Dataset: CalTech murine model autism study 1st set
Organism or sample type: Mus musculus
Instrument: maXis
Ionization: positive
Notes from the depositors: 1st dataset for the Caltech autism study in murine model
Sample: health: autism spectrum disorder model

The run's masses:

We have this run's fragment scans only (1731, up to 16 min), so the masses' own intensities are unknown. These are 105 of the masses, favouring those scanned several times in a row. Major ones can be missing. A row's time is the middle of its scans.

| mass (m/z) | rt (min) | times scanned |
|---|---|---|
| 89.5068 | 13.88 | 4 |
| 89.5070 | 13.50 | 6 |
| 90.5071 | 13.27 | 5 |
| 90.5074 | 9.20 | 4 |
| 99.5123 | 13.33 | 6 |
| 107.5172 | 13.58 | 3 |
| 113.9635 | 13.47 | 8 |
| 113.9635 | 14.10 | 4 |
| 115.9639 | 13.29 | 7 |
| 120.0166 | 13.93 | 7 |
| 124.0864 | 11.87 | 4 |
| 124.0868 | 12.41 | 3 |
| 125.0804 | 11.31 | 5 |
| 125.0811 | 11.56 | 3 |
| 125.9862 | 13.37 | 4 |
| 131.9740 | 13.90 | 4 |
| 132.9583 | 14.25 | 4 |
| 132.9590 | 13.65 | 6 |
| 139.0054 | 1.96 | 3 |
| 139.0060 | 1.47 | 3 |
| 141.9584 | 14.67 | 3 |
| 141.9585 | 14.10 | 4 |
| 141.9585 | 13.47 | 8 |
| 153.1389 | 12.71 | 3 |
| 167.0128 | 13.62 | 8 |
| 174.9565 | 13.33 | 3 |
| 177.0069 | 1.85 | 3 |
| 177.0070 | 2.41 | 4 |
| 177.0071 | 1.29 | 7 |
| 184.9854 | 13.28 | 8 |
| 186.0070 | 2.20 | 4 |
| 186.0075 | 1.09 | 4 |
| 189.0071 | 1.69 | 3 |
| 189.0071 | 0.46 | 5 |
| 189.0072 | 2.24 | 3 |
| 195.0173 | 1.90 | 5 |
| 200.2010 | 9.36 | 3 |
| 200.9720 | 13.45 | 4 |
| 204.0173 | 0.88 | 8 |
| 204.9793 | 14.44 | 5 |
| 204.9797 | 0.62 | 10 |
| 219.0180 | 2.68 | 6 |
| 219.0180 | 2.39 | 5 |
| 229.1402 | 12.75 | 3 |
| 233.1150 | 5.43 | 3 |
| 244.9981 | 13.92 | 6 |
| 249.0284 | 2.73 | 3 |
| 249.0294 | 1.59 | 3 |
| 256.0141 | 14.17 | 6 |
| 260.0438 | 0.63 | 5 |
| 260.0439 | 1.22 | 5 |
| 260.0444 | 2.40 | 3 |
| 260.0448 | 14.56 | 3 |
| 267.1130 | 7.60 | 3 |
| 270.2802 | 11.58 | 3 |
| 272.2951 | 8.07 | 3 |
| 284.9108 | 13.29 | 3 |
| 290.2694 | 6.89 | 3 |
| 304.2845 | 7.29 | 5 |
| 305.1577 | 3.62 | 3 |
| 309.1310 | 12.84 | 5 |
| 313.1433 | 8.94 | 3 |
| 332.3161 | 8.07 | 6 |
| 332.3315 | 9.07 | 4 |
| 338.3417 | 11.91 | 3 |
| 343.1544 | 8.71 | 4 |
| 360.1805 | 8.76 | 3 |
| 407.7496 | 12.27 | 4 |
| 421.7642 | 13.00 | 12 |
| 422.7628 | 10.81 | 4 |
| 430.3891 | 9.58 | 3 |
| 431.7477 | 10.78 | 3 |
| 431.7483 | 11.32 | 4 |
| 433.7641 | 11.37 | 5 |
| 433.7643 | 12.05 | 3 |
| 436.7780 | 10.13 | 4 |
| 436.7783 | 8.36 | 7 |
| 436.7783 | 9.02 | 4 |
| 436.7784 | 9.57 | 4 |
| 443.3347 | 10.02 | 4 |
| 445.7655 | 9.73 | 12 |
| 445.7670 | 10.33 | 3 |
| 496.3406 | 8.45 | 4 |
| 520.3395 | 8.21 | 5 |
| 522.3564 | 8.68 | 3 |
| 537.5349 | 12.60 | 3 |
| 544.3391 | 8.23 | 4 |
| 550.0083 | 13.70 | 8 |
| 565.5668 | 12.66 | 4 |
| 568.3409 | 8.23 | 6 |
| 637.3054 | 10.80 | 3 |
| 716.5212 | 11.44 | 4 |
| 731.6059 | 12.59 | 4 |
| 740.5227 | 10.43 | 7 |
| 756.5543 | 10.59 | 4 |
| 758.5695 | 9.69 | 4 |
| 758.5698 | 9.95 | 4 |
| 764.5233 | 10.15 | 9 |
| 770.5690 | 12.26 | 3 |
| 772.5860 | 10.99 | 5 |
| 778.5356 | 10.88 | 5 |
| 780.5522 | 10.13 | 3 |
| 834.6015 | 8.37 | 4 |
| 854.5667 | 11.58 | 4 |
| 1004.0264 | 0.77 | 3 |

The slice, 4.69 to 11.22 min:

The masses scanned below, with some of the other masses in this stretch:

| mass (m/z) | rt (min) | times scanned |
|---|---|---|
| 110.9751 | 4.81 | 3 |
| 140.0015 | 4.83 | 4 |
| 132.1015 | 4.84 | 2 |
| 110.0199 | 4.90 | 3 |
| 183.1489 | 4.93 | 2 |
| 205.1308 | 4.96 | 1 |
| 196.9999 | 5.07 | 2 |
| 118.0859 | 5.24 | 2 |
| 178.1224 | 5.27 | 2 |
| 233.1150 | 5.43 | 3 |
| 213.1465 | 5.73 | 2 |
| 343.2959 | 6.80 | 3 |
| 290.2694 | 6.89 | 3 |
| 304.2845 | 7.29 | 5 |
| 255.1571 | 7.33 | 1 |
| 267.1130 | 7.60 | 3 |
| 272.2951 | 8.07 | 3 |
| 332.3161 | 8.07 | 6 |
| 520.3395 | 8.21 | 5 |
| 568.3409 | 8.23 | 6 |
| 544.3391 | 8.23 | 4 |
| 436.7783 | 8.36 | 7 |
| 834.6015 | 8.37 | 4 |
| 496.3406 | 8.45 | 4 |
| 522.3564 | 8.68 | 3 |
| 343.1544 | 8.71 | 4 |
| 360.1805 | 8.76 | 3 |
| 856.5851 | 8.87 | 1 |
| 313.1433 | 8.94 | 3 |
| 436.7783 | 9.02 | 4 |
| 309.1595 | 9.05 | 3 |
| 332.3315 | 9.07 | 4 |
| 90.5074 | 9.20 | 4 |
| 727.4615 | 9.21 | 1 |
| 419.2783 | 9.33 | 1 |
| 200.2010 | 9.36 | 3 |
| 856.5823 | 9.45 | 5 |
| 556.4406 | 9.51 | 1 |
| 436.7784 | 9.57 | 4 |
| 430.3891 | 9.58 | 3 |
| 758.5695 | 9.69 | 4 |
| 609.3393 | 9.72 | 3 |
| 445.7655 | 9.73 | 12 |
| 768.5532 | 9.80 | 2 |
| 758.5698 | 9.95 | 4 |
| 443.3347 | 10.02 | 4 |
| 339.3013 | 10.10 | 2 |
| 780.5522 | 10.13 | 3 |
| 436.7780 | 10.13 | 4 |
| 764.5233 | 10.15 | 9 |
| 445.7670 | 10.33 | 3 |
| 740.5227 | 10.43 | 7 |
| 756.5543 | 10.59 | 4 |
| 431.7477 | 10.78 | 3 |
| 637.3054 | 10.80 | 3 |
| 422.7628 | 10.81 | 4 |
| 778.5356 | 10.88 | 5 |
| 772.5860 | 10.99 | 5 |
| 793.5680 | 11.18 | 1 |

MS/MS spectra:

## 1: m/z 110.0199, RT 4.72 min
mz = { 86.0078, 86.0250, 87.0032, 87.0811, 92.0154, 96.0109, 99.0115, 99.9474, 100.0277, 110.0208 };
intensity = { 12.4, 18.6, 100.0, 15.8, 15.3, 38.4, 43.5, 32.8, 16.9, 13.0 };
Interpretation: Likely inorganic or metal-containing ion. A better scan would help confirm this. Estimated probability 0.78.

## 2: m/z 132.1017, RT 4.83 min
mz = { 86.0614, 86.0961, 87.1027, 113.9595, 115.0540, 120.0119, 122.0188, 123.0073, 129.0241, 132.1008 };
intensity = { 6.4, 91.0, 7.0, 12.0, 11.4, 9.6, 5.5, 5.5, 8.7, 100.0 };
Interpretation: Likely formula C6H13NO2 ([M+H]+, ion C6H14NO2+). A better scan would help confirm this. Estimated probability 0.87.
Possible structures for C6H13NO2 [M+H]+ (probability):
Isoleucine, CCC(C)C(N)C(=O)O (23%)
Leucine, CC(C)CC(N)C(=O)O (4%)
something else (73%)
Assigned peaks:
86.0961 C5H12N+ loss of CH2O2
132.1008 precursor

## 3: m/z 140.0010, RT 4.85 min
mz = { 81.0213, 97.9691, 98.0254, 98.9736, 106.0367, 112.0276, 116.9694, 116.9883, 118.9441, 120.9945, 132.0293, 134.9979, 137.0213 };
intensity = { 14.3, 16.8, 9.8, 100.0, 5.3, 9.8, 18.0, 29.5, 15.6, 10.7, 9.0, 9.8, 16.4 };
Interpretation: Likely inorganic or metal-containing ion. Estimated probability 0.80.

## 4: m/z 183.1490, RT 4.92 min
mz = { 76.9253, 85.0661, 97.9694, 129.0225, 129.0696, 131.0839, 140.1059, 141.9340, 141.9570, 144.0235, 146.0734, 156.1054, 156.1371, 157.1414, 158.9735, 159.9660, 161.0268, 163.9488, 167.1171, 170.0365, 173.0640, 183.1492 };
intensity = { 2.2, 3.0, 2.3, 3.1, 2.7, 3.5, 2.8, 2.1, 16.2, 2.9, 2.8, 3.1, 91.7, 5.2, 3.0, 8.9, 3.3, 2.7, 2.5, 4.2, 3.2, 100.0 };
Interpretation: Likely formula C10H18N2O ([M+H]+, ion C10H19N2O+). A better scan would help confirm this. Estimated probability 0.92.
Assigned peaks:
156.1371 C9H18NO+ loss of HCN
183.1492 precursor

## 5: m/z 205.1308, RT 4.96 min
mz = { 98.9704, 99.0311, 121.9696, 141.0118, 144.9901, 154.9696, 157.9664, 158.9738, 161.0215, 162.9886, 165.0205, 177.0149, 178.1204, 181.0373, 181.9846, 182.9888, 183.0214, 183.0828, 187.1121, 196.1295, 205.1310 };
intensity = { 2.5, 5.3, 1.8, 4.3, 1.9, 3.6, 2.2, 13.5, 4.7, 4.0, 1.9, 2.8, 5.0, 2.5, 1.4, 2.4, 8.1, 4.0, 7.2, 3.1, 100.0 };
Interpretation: Elutes with scan 4, and together they fit one molecule, C10H18N2O, as [M+H]+ there and [M+Na]+ here. So this ion is probably C10H18N2NaO+.

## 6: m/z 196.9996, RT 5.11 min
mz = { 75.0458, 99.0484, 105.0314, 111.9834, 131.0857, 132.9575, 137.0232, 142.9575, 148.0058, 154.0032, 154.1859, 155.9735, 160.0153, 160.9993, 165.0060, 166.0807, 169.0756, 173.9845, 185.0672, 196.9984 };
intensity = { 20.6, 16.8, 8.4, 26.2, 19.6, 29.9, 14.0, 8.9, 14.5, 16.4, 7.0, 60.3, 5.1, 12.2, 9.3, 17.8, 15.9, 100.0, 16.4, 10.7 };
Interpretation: Likely inorganic or metal-containing ion. A better scan would help confirm this. Estimated probability 0.75.

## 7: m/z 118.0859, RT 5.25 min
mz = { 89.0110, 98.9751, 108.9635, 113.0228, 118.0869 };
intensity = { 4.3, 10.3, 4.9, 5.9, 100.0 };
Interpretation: The ion is C5H12NO2+.

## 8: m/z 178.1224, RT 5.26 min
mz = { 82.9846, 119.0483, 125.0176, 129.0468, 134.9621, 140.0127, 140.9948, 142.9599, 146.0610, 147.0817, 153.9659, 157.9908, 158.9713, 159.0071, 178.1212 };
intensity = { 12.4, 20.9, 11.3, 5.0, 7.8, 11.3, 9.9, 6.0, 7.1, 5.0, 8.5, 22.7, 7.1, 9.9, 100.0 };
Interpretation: Ion formula probably C11H16NO+.

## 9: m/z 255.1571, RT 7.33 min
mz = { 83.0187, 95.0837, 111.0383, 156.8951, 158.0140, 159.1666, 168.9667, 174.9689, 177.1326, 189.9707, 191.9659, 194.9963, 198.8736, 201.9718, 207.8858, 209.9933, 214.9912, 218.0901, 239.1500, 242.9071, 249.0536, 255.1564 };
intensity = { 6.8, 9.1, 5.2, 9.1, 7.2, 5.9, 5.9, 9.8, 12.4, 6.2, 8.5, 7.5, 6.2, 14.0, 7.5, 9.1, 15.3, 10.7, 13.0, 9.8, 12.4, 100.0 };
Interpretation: No confident match or formula.

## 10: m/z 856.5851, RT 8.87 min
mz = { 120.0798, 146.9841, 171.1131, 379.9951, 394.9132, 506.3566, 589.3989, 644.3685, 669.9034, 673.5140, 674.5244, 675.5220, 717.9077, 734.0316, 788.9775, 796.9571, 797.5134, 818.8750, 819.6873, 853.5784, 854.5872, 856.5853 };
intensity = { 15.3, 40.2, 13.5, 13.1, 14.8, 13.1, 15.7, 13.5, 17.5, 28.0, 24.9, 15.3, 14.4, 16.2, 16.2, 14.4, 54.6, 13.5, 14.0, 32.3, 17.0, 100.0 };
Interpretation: The ion is C48H84NNaO8P+. This ion alone may not settle the call.

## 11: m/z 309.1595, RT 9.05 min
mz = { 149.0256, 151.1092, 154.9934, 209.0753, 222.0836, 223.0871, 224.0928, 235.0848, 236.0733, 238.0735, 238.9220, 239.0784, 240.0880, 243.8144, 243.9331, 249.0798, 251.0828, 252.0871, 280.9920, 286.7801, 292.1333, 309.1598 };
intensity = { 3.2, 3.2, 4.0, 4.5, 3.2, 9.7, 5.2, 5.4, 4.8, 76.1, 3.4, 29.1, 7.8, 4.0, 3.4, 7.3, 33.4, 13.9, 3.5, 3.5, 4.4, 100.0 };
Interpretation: Likely formula C19H20N2O2 ([M+H]+, ion C19H21N2O2+). A better scan would help confirm this. Estimated probability 0.72.
Assigned peaks:
223.0871 C14H11N2O+ loss of C5H10O
235.0848 C15H11N2O+ loss of C4H10O
238.0735 C14H10N2O2+•
240.0880 C14H12N2O2+•
292.1333 C19H18NO2+ loss of NH3
309.1598 precursor

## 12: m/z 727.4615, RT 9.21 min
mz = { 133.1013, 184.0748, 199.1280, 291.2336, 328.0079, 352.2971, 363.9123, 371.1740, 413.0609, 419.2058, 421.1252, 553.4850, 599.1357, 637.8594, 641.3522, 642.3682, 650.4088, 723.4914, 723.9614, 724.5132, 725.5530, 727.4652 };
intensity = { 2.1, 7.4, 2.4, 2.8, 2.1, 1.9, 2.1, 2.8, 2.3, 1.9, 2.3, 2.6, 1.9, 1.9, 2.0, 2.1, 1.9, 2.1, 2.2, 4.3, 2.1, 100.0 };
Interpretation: No confident match or formula.

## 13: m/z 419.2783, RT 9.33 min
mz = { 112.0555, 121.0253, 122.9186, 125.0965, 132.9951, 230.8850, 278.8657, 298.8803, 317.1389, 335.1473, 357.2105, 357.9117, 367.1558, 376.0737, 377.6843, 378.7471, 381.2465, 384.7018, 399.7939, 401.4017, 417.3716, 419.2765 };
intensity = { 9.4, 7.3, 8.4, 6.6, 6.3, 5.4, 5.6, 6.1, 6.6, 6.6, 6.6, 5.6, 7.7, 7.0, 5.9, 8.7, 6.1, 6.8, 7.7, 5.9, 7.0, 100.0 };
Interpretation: Ion formula probably C25H39O5+.

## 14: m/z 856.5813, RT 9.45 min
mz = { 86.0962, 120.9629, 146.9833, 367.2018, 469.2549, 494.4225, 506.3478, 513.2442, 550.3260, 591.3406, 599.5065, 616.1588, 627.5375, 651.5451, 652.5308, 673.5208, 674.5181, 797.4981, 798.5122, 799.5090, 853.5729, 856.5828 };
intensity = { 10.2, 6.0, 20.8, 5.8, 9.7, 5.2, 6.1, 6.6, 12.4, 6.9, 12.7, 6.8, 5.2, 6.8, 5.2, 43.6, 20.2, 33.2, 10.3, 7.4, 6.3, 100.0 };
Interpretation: Probably PC 40:6, C48H84NO8P, as [M+Na]+. Estimated probability 0.75.
Assigned peaks:
86.0962 C5H12N+
146.9833 C4H4O4P+
652.5308 C42H70NO4+
673.5208 C45H69O4+
798.5122 C45H76NaO8P+•
799.5090 C44H75NNaO8P+•
856.5828 precursor

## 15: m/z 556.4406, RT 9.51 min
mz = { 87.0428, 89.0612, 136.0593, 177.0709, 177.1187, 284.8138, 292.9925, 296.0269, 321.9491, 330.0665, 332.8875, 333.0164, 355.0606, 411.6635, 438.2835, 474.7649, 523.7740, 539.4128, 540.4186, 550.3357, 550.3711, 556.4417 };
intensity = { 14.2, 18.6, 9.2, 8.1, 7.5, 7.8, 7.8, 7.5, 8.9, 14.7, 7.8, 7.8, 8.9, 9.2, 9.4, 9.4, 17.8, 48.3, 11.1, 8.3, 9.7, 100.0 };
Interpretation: Ion formula probably C28H62NO9+.

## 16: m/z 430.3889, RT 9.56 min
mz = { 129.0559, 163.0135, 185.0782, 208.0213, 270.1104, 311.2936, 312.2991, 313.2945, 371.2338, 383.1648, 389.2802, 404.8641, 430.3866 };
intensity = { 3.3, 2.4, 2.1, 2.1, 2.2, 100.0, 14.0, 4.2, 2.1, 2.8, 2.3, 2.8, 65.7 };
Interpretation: Tentatively bis(2-hydroxyethyl)-methyl-(2-octadecanoyloxyethyl)azanium, CCCCCCCCCCCCCCCCCC(=O)OCC[N+](C)(CCO)CCO or a related isomer (C25H52NO4, [M]+). Estimated probability 0.58.
Assigned peaks:
311.2936 C20H39O2+ loss of C5H13NO2
430.3866 precursor

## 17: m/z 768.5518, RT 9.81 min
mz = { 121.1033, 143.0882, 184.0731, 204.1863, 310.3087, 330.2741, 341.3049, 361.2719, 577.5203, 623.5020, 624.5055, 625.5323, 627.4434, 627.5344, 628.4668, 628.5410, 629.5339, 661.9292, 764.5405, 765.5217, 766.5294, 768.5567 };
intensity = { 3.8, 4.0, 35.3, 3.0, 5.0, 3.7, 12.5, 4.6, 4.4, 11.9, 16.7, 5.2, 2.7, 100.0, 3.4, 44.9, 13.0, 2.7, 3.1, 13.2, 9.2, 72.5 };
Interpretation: The ion is C43H79NO8P+. Estimated probability 0.98. Likely class: Glycerophospholipids.
Assigned peaks:
184.0731 C5H15NO4P+
310.3087 C20H40NO+
341.3049 C21H41O3+
361.2719 C23H37O3+
627.5344 C41H71O4+ loss of C2H8NO4P
628.5410 C37H75NO4P+ loss of C6H4O4
768.5567 precursor

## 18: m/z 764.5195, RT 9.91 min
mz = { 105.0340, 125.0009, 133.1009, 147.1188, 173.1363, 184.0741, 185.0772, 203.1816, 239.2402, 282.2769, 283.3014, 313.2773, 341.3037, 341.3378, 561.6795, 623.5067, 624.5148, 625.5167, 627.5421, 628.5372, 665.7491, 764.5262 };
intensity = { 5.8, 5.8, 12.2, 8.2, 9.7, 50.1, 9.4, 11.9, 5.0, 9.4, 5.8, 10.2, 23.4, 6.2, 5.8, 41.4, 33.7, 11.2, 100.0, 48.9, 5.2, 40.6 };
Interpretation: Ion formula probably C43H75NO8P+. A better scan would help confirm this.

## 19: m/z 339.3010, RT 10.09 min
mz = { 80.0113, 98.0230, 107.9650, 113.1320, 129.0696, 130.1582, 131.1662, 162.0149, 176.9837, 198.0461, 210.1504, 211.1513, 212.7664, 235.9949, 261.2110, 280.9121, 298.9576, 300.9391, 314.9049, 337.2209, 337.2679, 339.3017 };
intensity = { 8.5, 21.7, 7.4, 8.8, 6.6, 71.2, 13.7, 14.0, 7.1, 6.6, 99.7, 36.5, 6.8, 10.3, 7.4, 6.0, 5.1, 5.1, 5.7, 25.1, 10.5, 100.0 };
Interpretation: Likely formula C20H38N2O2 ([M+H]+, ion C20H39N2O2+).

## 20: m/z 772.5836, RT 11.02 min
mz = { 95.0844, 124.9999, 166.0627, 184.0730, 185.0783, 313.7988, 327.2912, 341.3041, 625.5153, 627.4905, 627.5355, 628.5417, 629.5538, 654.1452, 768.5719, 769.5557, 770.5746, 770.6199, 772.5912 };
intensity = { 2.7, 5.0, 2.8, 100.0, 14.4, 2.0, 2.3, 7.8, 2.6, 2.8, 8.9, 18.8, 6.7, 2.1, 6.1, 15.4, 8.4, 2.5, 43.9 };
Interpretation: The ion is C43H83NO8P+. Estimated probability 1.00. Likely class: Glycerophospholipids.
Assigned peaks:
124.9999 C2H6O4P+
184.0730 C5H15NO4P+
341.3041 C21H41O3+
627.5355 C41H71O4+
628.5417 C37H75NO4P+ loss of C6H8O4
772.5912 precursor

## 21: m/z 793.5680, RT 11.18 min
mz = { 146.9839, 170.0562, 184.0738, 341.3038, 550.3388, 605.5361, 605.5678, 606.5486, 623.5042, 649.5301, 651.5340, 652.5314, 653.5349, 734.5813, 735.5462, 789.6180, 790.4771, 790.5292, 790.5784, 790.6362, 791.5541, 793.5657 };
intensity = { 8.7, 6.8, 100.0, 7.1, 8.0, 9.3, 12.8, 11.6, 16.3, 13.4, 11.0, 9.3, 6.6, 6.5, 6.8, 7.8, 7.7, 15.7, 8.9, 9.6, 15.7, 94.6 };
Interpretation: A weak lead: PS 35:1, C41H78NO10P, [M+NH4]+. Estimated probability 0.58.
Assigned peaks:
146.9839 C4H4O4P+
170.0562 C4H13NO4P+
341.3038 C21H41O3+
605.5678 C35H78N2O3P+ loss of C6H4O7
735.5462 C40H80O9P+ loss of CH2N2O
793.5657 precursor

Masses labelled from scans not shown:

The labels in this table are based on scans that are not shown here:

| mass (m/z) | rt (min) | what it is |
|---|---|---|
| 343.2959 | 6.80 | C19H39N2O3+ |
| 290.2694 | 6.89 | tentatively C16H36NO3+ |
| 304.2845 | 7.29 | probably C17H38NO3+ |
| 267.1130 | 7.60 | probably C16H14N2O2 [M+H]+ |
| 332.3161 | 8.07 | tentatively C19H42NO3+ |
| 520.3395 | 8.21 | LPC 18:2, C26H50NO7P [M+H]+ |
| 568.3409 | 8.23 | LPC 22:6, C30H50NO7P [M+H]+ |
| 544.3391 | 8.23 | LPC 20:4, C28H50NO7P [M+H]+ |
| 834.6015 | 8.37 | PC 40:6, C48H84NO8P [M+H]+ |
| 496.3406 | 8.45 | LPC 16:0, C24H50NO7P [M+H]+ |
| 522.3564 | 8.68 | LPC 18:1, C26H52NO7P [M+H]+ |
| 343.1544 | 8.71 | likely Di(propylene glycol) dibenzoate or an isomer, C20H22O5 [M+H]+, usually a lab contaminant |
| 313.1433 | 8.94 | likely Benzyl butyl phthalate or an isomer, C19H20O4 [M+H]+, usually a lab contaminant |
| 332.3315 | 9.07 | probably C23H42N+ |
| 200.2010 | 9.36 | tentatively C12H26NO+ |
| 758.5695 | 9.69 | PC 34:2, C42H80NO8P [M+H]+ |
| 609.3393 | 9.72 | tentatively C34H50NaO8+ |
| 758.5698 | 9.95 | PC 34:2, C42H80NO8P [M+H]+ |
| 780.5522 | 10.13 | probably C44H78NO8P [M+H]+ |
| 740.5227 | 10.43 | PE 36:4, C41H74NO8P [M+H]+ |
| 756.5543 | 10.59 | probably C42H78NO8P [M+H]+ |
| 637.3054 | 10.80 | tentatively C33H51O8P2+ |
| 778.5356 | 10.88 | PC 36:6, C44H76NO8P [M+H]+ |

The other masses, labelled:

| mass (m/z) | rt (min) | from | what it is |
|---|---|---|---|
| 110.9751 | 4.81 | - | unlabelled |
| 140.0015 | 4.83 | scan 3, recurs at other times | probably an inorganic or metal-containing ion (perhaps background, or a peak's tail) |
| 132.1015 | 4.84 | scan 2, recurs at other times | probably C6H13NO2 [M+H]+ (perhaps background, or a peak's tail) |
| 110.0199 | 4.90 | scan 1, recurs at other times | probably an inorganic or metal-containing ion (perhaps background, or a peak's tail) |
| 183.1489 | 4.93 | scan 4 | probably C10H18N2O [M+H]+ |
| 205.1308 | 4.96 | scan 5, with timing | probably [M+Na]+ of the molecule that gives 183.1489 (C10H18N2O) |
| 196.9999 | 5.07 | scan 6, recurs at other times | probably an inorganic or metal-containing ion (perhaps background, or a peak's tail) |
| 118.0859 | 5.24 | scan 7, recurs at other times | probably C5H12NO2+ (perhaps background, or a peak's tail) |
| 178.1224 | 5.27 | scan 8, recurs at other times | tentatively C11H16NO+ (perhaps background, or a peak's tail) |
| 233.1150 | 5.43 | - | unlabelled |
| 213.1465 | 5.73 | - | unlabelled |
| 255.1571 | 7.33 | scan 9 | unlabelled |
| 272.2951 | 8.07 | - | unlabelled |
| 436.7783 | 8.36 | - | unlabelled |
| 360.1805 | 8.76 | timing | probably [M+NH4]+ of the molecule that gives 343.1544 (likely Di(propylene glycol) dibenzoate or an isomer), usually a lab contaminant |
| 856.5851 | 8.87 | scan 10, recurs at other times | probably C48H84NNaO8P+ (perhaps background, or a peak's tail) |
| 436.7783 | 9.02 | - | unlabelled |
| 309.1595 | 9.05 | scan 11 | probably C19H20N2O2 [M+H]+ |
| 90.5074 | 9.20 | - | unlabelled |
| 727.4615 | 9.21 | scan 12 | unlabelled |
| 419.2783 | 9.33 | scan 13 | tentatively C25H39O5+ |
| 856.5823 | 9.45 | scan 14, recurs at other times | likely PC 40:6, C48H84NO8P [M+Na]+ (perhaps background, or a peak's tail) |
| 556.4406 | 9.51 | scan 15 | tentatively C28H62NO9+ |
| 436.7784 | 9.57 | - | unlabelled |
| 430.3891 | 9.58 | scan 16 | tentatively bis(2-hydroxyethyl)-methyl-(2-octadecanoyloxyethyl)azanium or an isomer, C25H52NO4 [M]+, usually a lab contaminant |
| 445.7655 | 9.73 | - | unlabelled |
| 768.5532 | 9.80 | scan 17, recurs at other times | C43H79NO8P+ (perhaps background, or a peak's tail) |
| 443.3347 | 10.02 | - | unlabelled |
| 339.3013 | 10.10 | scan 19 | probably C20H38N2O2 [M+H]+ |
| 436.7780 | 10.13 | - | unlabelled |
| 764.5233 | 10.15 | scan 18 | tentatively C43H75NO8P+ |
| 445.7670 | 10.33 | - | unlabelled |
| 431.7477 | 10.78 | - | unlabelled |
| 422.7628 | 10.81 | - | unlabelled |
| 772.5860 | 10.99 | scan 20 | C43H83NO8P+ |
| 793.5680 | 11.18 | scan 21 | tentatively PS 35:1, C41H78NO10P [M+NH4]+ |

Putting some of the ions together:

- At 4.93 min, 2 masses probably come from one molecule, C10H18N2O: 183.1489 [M+H]+ and 205.1308 [M+Na]+.
- At 8.71 min, 2 masses probably come from one molecule, likely Di(propylene glycol) dibenzoate or an isomer (C20H22O5), usually a lab contaminant: 343.1544 [M+H]+ and 360.1805 [M+NH4]+.